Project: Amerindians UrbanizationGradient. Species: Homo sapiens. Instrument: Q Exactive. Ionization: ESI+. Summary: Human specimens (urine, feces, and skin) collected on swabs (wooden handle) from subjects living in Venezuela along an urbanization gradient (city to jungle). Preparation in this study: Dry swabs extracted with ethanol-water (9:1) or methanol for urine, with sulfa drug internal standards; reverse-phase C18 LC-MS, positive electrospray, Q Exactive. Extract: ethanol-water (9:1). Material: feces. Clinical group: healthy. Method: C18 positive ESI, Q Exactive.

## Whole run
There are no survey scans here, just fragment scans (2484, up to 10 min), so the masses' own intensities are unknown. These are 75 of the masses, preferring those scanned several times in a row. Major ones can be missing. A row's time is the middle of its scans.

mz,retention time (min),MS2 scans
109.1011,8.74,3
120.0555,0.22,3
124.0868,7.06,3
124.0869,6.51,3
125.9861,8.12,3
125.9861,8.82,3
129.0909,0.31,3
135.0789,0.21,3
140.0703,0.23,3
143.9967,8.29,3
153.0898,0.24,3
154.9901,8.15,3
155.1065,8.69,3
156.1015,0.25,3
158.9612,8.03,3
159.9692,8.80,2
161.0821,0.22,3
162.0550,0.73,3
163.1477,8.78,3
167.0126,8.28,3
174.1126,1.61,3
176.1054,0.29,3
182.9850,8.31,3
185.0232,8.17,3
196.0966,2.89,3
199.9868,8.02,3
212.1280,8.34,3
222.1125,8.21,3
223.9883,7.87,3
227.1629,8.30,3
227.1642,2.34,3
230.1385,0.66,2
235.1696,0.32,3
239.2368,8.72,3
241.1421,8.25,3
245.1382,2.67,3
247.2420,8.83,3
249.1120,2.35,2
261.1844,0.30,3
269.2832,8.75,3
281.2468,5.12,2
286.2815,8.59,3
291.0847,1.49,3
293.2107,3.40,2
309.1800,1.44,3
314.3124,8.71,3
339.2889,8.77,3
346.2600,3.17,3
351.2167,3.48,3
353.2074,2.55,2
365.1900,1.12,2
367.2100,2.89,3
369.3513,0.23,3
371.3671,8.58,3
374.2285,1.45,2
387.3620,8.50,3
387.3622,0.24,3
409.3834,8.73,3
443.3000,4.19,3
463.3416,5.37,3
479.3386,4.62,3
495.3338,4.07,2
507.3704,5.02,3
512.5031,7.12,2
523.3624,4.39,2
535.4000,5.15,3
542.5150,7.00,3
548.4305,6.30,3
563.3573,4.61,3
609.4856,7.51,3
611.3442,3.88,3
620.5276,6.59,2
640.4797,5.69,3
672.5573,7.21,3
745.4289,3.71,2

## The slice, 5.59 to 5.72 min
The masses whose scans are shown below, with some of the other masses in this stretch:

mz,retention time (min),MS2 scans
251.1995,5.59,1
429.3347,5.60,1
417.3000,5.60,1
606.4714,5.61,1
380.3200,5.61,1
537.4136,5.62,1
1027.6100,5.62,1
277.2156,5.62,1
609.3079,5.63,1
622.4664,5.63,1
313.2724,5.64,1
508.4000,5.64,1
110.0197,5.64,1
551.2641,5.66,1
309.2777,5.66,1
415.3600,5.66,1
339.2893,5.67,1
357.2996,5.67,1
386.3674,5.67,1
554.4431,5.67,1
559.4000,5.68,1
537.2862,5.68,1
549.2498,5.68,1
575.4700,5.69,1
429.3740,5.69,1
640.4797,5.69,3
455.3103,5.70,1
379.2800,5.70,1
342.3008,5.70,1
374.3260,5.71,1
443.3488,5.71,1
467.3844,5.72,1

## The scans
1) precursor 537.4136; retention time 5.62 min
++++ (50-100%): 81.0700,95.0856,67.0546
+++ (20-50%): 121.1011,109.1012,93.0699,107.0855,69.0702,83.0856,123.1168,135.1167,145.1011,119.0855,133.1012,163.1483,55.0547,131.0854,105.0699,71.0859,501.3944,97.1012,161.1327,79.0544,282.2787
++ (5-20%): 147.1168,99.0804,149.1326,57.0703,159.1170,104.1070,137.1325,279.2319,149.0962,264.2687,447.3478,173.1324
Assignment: Precursor loses 2 H2O to 501.3944. Low-mass fragments fit 173.1324 C13H17+, 163.1483 C12H19+, 161.1327 C12H17+, 159.1170 C12H15+, 149.1326 C11H17+, 147.1168 C11H15+, 145.1011 C11H13+, 137.1325 C10H17+, 131.0854 C10H11+, 123.1168 C9H15+, 119.0855 C9H11+, 109.1012 C8H13+, 107.0855 C8H11+, 105.0699 C8H9+, 104.1070 C5H14NO+, 97.1012 C7H13+, 95.0856 C7H11+, 93.0699 C7H9+, 83.0856 C6H11+, 81.0700 C6H9+, 79.0544 C6H7+, 71.0859 C5H11+, 69.0702 C5H9+, 67.0546 C5H7+, 57.0703 C4H9+, 55.0547 C4H7+. Possible markers: 104.1070 (choline).

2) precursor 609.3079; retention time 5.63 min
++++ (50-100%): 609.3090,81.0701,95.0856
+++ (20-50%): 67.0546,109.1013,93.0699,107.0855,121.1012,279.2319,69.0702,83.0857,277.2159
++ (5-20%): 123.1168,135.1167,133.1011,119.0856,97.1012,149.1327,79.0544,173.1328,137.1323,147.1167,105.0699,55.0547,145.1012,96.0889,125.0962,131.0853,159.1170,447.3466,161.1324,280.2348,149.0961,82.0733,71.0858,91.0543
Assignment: Low-mass fragments fit 173.1328 C13H17+, 161.1324 C12H17+, 159.1170 C12H15+, 149.1327 C11H17+, 147.1167 C11H15+, 145.1012 C11H13+, 137.1323 C10H17+, 131.0853 C10H11+, 123.1168 C9H15+, 119.0856 C9H11+, 109.1013 C8H13+, 107.0855 C8H11+, 105.0699 C8H9+, 97.1012 C7H13+, 95.0856 C7H11+, 93.0699 C7H9+, 91.0543 C7H7+, 83.0857 C6H11+, 81.0701 C6H9+, 79.0544 C6H7+, 71.0858 C5H11+, 69.0702 C5H9+, 67.0546 C5H7+, 55.0547 C4H7+. Tentative formulas, best first: C28H49O14+, score 0.19; C35H45O9+, score 0.09.

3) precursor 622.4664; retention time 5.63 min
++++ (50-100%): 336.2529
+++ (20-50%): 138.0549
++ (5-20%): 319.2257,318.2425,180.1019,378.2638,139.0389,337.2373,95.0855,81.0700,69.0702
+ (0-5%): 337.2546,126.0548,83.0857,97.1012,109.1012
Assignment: Tentative formulas, best first: C36H64NO7+, score 0.52. Assuming C36H64NO7+: fragments: 378.2638 C22H36NO4+, 337.2373 C20H33O4+, 336.2529 C20H34NO3+, 319.2257 C20H31O3+, 318.2425 C20H32NO2+, 180.1019 C10H14NO2+, 139.0389 C7H7O3+, 138.0549 C7H8NO2+, 126.0548 C6H8NO2+, 97.1012 C7H13+, 95.0855 C7H11+, 83.0857 C6H11+, 81.0700 C6H9+, 69.0702 C5H9+.

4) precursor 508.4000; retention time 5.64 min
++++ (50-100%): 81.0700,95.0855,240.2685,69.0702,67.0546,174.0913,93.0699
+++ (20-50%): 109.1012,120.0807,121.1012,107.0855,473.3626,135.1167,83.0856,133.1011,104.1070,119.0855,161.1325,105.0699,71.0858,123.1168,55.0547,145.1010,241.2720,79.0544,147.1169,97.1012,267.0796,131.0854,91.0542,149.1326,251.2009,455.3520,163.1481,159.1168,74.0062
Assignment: Composition C30H54NO5+; not identified further. (p = 0.93).
Peak formulas, by exact mass:
  55.0547 = C4H7+
  67.0546 = C5H7+
  69.0702 = C5H9+
  71.0858 = C5H11+
  79.0544 = C6H7+
  81.0700 = C6H9+
  83.0856 = C6H11+
  91.0542 = C7H7+
  93.0699 = C7H9+
  95.0855 = C7H11+
  97.1012 = C7H13+
  105.0699 = C8H9+
  107.0855 = C8H11+
  109.1012 = C8H13+
  119.0855 = C9H11+
  123.1168 = C9H15+
  131.0854 = C10H11+
  145.1010 = C11H13+
  147.1169 = C11H15+
  149.1326 = C11H17+
  159.1168 = C12H15+
  161.1325 = C12H17+
  163.1481 = C12H19+
  174.0913 = C11H12NO+
  240.2685 = C16H34N+
  251.2009 = C16H27O2+
  455.3520 = C30H47O3+
  473.3626 = C30H49O4+

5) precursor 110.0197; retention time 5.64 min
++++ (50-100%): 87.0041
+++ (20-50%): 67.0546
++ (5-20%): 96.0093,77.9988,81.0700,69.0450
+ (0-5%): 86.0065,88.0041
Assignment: Likely inorganic or metal-containing ion. A better scan would help confirm this. (p = 0.90)

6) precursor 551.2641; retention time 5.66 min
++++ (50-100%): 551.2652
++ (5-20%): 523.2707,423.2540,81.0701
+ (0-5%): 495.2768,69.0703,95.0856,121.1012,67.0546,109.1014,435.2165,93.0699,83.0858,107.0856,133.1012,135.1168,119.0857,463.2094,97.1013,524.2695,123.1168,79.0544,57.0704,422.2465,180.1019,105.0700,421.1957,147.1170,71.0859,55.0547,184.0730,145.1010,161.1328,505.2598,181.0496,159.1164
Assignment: Precursor loses CO to 523.2707. Low-mass fragments fit 161.1328 C12H17+, 159.1164 C12H15+, 147.1170 C11H15+, 145.1010 C11H13+, 123.1168 C9H15+, 119.0857 C9H11+, 109.1014 C8H13+, 107.0856 C8H11+, 105.0700 C8H9+, 97.1013 C7H13+, 95.0856 C7H11+, 93.0699 C7H9+, 83.0858 C6H11+, 81.0701 C6H9+, 79.0544 C6H7+, 71.0859 C5H11+, 69.0703 C5H9+, 67.0546 C5H7+, 57.0704 C4H9+, 55.0547 C4H7+. Tentative formulas, best first: C32H39O8+, score 0.36.

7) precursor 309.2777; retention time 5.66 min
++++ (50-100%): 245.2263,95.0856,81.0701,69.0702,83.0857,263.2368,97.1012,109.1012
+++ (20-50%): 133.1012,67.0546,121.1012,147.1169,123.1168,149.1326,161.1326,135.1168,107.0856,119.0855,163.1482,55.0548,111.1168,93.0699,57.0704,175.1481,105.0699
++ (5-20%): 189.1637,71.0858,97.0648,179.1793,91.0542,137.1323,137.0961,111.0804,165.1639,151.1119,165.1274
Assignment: Ion C20H37O2+, likely [M+H]+ of C20H36O2; structure open. (p = 0.70). Class: Fatty Acyls.
Peak formulas, by exact mass:
  55.0548 = C4H7+
  57.0704 = C4H9+
  67.0546 = C5H7+
  69.0702 = C5H9+
  71.0858 = C5H11+
  81.0701 = C6H9+
  83.0857 = C6H11+
  91.0542 = C7H7+
  93.0699 = C7H9+
  95.0856 = C7H11+
  97.0648 = C6H9O+
  97.1012 = C7H13+
  105.0699 = C8H9+
  107.0856 = C8H11+
  109.1012 = C8H13+
  111.0804 = C7H11O+
  111.1168 = C8H15+
  119.0855 = C9H11+
  123.1168 = C9H15+
  137.0961 = C9H13O+
  137.1323 = C10H17+
  147.1169 = C11H15+
  149.1326 = C11H17+
  151.1119 = C10H15O+
  161.1326 = C12H17+
  163.1482 = C12H19+
  165.1274 = C11H17O+
  165.1639 = C12H21+
  179.1793 = C13H23+
  245.2263 = C18H29+
  263.2368 = C18H31O+

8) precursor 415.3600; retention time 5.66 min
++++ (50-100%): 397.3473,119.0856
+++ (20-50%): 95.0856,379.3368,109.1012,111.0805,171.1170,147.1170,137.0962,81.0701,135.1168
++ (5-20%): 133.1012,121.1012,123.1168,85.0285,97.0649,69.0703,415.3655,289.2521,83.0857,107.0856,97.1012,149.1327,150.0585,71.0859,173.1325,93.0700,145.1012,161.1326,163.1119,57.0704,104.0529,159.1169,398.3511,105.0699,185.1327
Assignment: Ion C28H47O2+, likely [M+H]+ of C28H46O2; structure open. (p = 0.88). Class: Steroids and steroid derivatives.
Peak formulas, by exact mass:
  57.0704 = C4H9+
  69.0703 = C5H9+
  71.0859 = C5H11+
  81.0701 = C6H9+
  83.0857 = C6H11+
  85.0285 = C4H5O2+
  93.0700 = C7H9+
  95.0856 = C7H11+
  97.0649 = C6H9O+
  97.1012 = C7H13+
  105.0699 = C8H9+
  107.0856 = C8H11+
  109.1012 = C8H13+
  111.0805 = C7H11O+
  119.0856 = C9H11+
  123.1168 = C9H15+
  137.0962 = C9H13O+
  145.1012 = C11H13+
  147.1170 = C11H15+
  149.1327 = C11H17+
  159.1169 = C12H15+
  161.1326 = C12H17+
  163.1119 = C11H15O+
  171.1170 = C13H15+
  173.1325 = C13H17+
  185.1327 = C14H17+
  289.2521 = C20H33O+
  379.3368 = C28H43+
  397.3473 = C28H45O+

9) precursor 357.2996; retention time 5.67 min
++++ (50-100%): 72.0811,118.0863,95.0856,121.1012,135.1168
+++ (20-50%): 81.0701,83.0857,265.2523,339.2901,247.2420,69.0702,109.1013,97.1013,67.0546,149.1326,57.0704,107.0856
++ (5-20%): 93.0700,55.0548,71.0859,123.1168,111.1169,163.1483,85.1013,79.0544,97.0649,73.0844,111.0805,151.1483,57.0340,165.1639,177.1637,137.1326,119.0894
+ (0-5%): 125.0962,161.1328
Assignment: Composition C21H41O4+; not identified further. (p = 1.00). Class: Glycerolipids.
Peak formulas, by exact mass:
  55.0548 = C4H7+
  57.0340 = C3H5O+
  57.0704 = C4H9+
  67.0546 = C5H7+
  69.0702 = C5H9+
  71.0859 = C5H11+
  79.0544 = C6H7+
  81.0701 = C6H9+
  83.0857 = C6H11+
  85.1013 = C6H13+
  93.0700 = C7H9+
  95.0856 = C7H11+
  97.0649 = C6H9O+
  97.1013 = C7H13+
  107.0856 = C8H11+
  109.1013 = C8H13+
  111.0805 = C7H11O+
  111.1169 = C8H15+
  123.1168 = C9H15+
  125.0962 = C8H13O+
  137.1326 = C10H17+
  149.1326 = C11H17+
  151.1483 = C11H19+
  161.1328 = C12H17+
  163.1483 = C12H19+
  165.1639 = C12H21+
  177.1637 = C13H21+
  247.2420 = C18H31+
  265.2523 = C18H33O+
  339.2901 = C21H39O3+

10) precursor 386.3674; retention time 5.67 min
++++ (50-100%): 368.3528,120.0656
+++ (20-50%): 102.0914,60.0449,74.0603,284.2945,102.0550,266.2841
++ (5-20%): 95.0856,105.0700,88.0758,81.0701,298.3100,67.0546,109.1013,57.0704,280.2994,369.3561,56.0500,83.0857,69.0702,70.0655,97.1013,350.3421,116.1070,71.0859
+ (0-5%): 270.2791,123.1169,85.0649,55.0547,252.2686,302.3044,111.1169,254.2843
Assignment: Low-mass fragments fit 120.0656 C4H10NO3+, 109.1013 C8H13+, 105.0700 C8H9+, 102.0550 C4H8NO2+, 97.1013 C7H13+, 95.0856 C7H11+, 88.0758 C4H10NO+, 83.0857 C6H11+, 81.0701 C6H9+, 74.0603 C3H8NO+, 71.0859 C5H11+, 70.0655 C4H8N+, 69.0702 C5H9+, 67.0546 C5H7+, 60.0449 C2H6NO+, 57.0704 C4H9+, 56.0500 C3H6N+.

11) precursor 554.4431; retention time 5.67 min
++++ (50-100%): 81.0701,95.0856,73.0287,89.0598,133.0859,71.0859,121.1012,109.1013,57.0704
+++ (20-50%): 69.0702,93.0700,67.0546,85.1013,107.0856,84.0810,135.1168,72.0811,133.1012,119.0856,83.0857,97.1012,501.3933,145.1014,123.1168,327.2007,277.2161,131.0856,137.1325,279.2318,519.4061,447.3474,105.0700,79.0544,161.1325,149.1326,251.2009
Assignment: Composition C32H60NO6+; not identified further. (p = 0.92).
Peak formulas, by exact mass:
  57.0704 = C4H9+
  67.0546 = C5H7+
  69.0702 = C5H9+
  71.0859 = C5H11+
  73.0287 = C3H5O2+
  79.0544 = C6H7+
  81.0701 = C6H9+
  83.0857 = C6H11+
  85.1013 = C6H13+
  93.0700 = C7H9+
  95.0856 = C7H11+
  97.1012 = C7H13+
  105.0700 = C8H9+
  107.0856 = C8H11+
  109.1013 = C8H13+
  119.0856 = C9H11+
  123.1168 = C9H15+
  131.0856 = C10H11+
  137.1325 = C10H17+
  145.1014 = C11H13+
  149.1326 = C11H17+
  161.1325 = C12H17+
  251.2009 = C16H27O2+
  277.2161 = C18H29O2+
  279.2318 = C18H31O2+
  501.3933 = C32H53O4+
  519.4061 = C32H55O5+

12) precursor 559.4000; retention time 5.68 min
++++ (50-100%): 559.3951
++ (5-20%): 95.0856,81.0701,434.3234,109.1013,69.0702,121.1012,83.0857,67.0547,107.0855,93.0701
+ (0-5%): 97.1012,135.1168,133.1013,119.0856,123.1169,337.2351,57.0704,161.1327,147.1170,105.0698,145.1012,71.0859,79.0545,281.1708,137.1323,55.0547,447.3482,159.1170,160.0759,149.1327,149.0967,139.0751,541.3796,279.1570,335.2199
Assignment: Ion formula probably C32H56NaO6+. (p = 0.60).
Peak formulas, by exact mass:
  55.0547 = C4H7+
  57.0704 = C4H9+
  67.0547 = C5H7+
  69.0702 = C5H9+
  71.0859 = C5H11+
  79.0545 = C6H7+
  81.0701 = C6H9+
  83.0857 = C6H11+
  93.0701 = C7H9+
  95.0856 = C7H11+
  97.1012 = C7H13+
  105.0698 = C8H9+
  107.0855 = C8H11+
  109.1013 = C8H13+
  119.0856 = C9H11+
  123.1169 = C9H15+
  137.1323 = C10H17+
  139.0751 = C8H11O2+
  145.1012 = C11H13+
  147.1170 = C11H15+
  149.0967 = C10H13O+
  149.1327 = C11H17+
  159.1170 = C12H15+
  161.1327 = C12H17+
  281.1708 = C14H26NaO4+
  447.3482 = C28H47O4+
  559.3951 = C32H56NaO6+ (precursor)

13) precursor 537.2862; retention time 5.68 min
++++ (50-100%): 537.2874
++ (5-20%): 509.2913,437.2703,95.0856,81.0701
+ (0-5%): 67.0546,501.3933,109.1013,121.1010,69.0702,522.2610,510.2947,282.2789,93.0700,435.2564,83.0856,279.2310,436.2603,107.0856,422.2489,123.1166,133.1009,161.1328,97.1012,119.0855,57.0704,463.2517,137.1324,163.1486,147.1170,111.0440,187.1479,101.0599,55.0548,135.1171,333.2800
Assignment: Ion C33H37N4O3+, likely [M+H]+ of C33H36N4O3; structure open. (p = 0.73).
Peak formulas, by exact mass:
  55.0548 = C4H7+
  57.0704 = C4H9+
  67.0546 = C5H7+
  69.0702 = C5H9+
  81.0701 = C6H9+
  83.0856 = C6H11+
  93.0700 = C7H9+
  95.0856 = C7H11+
  97.1012 = C7H13+
  101.0599 = C5H9O2+
  107.0856 = C8H11+
  109.1013 = C8H13+
  111.0440 = C6H7O2+
  119.0855 = C9H11+
  123.1166 = C9H15+
  137.1324 = C10H17+
  147.1170 = C11H15+
  161.1328 = C12H17+
  163.1486 = C12H19+
  187.1479 = C14H19+
  422.2489 = C30H32NO+
  435.2564 = C29H31N4+
  437.2703 = C29H33N4+
  463.2517 = C30H31N4O+
  509.2913 = C32H37N4O2+
  522.2610 = C32H34N4O3+•
  537.2874 = C33H37N4O3+ (precursor)

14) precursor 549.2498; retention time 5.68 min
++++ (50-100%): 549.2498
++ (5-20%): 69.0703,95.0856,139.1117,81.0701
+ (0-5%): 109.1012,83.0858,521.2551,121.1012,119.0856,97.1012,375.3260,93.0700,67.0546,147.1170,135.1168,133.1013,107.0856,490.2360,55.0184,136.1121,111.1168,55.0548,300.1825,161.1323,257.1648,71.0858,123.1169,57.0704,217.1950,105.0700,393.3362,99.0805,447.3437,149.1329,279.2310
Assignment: Precursor loses CO to 521.2551. Low-mass fragments fit 161.1323 C12H17+, 149.1329 C11H17+, 147.1170 C11H15+, 136.1121 C9H14N+, 123.1169 C9H15+, 119.0856 C9H11+, 111.1168 C8H15+, 109.1012 C8H13+, 107.0856 C8H11+, 105.0700 C8H9+, 97.1012 C7H13+, 95.0856 C7H11+, 93.0700 C7H9+, 83.0858 C6H11+, 81.0701 C6H9+, 71.0858 C5H11+, 69.0703 C5H9+, 67.0546 C5H7+, 57.0704 C4H9+, 55.0548 C4H7+, 55.0184 C3H3O+. Tentative formulas, best first: C20H41N2O15+, score 0.20; C32H37O8+, score 0.14.

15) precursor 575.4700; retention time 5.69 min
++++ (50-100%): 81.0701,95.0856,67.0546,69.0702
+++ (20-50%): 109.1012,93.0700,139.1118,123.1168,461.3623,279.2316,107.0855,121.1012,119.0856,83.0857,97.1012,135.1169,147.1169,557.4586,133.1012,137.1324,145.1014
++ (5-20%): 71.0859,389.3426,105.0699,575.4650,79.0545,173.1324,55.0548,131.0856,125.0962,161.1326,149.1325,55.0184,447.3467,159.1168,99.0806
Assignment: Ion formula probably C36H63O5+.
Peak formulas, by exact mass:
  55.0184 = C3H3O+
  55.0548 = C4H7+
  67.0546 = C5H7+
  69.0702 = C5H9+
  71.0859 = C5H11+
  79.0545 = C6H7+
  81.0701 = C6H9+
  83.0857 = C6H11+
  93.0700 = C7H9+
  95.0856 = C7H11+
  97.1012 = C7H13+
  99.0806 = C6H11O+
  105.0699 = C8H9+
  107.0855 = C8H11+
  109.1012 = C8H13+
  119.0856 = C9H11+
  123.1168 = C9H15+
  125.0962 = C8H13O+
  131.0856 = C10H11+
  137.1324 = C10H17+
  139.1118 = C9H15O+
  145.1014 = C11H13+
  147.1169 = C11H15+
  149.1325 = C11H17+
  159.1168 = C12H15+
  161.1326 = C12H17+
  173.1324 = C13H17+
  279.2316 = C18H31O2+
  389.3426 = C26H45O2+
  447.3467 = C28H47O4+
  461.3623 = C29H49O4+
  557.4586 = C36H61O4+
  575.4650 = C36H63O5+ (precursor)

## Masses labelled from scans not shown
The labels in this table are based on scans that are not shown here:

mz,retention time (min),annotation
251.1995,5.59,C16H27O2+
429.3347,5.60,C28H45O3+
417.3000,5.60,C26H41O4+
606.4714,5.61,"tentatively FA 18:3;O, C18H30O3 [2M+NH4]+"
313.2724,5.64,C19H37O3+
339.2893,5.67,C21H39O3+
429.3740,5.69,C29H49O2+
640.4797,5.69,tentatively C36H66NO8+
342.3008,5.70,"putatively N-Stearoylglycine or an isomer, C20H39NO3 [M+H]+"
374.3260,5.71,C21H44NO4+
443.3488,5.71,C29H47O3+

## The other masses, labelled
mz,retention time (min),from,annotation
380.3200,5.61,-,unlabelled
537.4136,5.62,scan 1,unlabelled
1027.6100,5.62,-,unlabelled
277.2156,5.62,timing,probably [M+H-H2O]+ of the molecule that gives 606.4714 (tentatively FA 18:3;O)
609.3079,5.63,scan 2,unlabelled
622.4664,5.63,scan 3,unlabelled
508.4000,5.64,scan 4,C30H54NO5+
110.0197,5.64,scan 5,probably an inorganic or metal-containing ion
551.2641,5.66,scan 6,unlabelled
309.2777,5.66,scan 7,probably C20H36O2 [M+H]+
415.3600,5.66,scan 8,probably C28H46O2 [M+H]+
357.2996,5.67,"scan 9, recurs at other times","C21H41O4+ (perhaps background, or a peak's tail)"
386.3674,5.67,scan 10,unlabelled
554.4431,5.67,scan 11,C32H60NO6+
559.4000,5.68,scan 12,tentatively C32H56NaO6+
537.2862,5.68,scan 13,probably C33H36N4O3 [M+H]+
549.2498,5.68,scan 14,unlabelled
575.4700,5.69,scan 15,tentatively C36H63O5+
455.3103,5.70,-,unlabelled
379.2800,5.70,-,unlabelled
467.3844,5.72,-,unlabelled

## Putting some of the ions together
- At 5.61 min, 2 masses probably come from one molecule, tentatively FA 18:3;O (C18H30O3): 606.4714 [2M+NH4]+ and 277.2156 [M+H-H2O]+.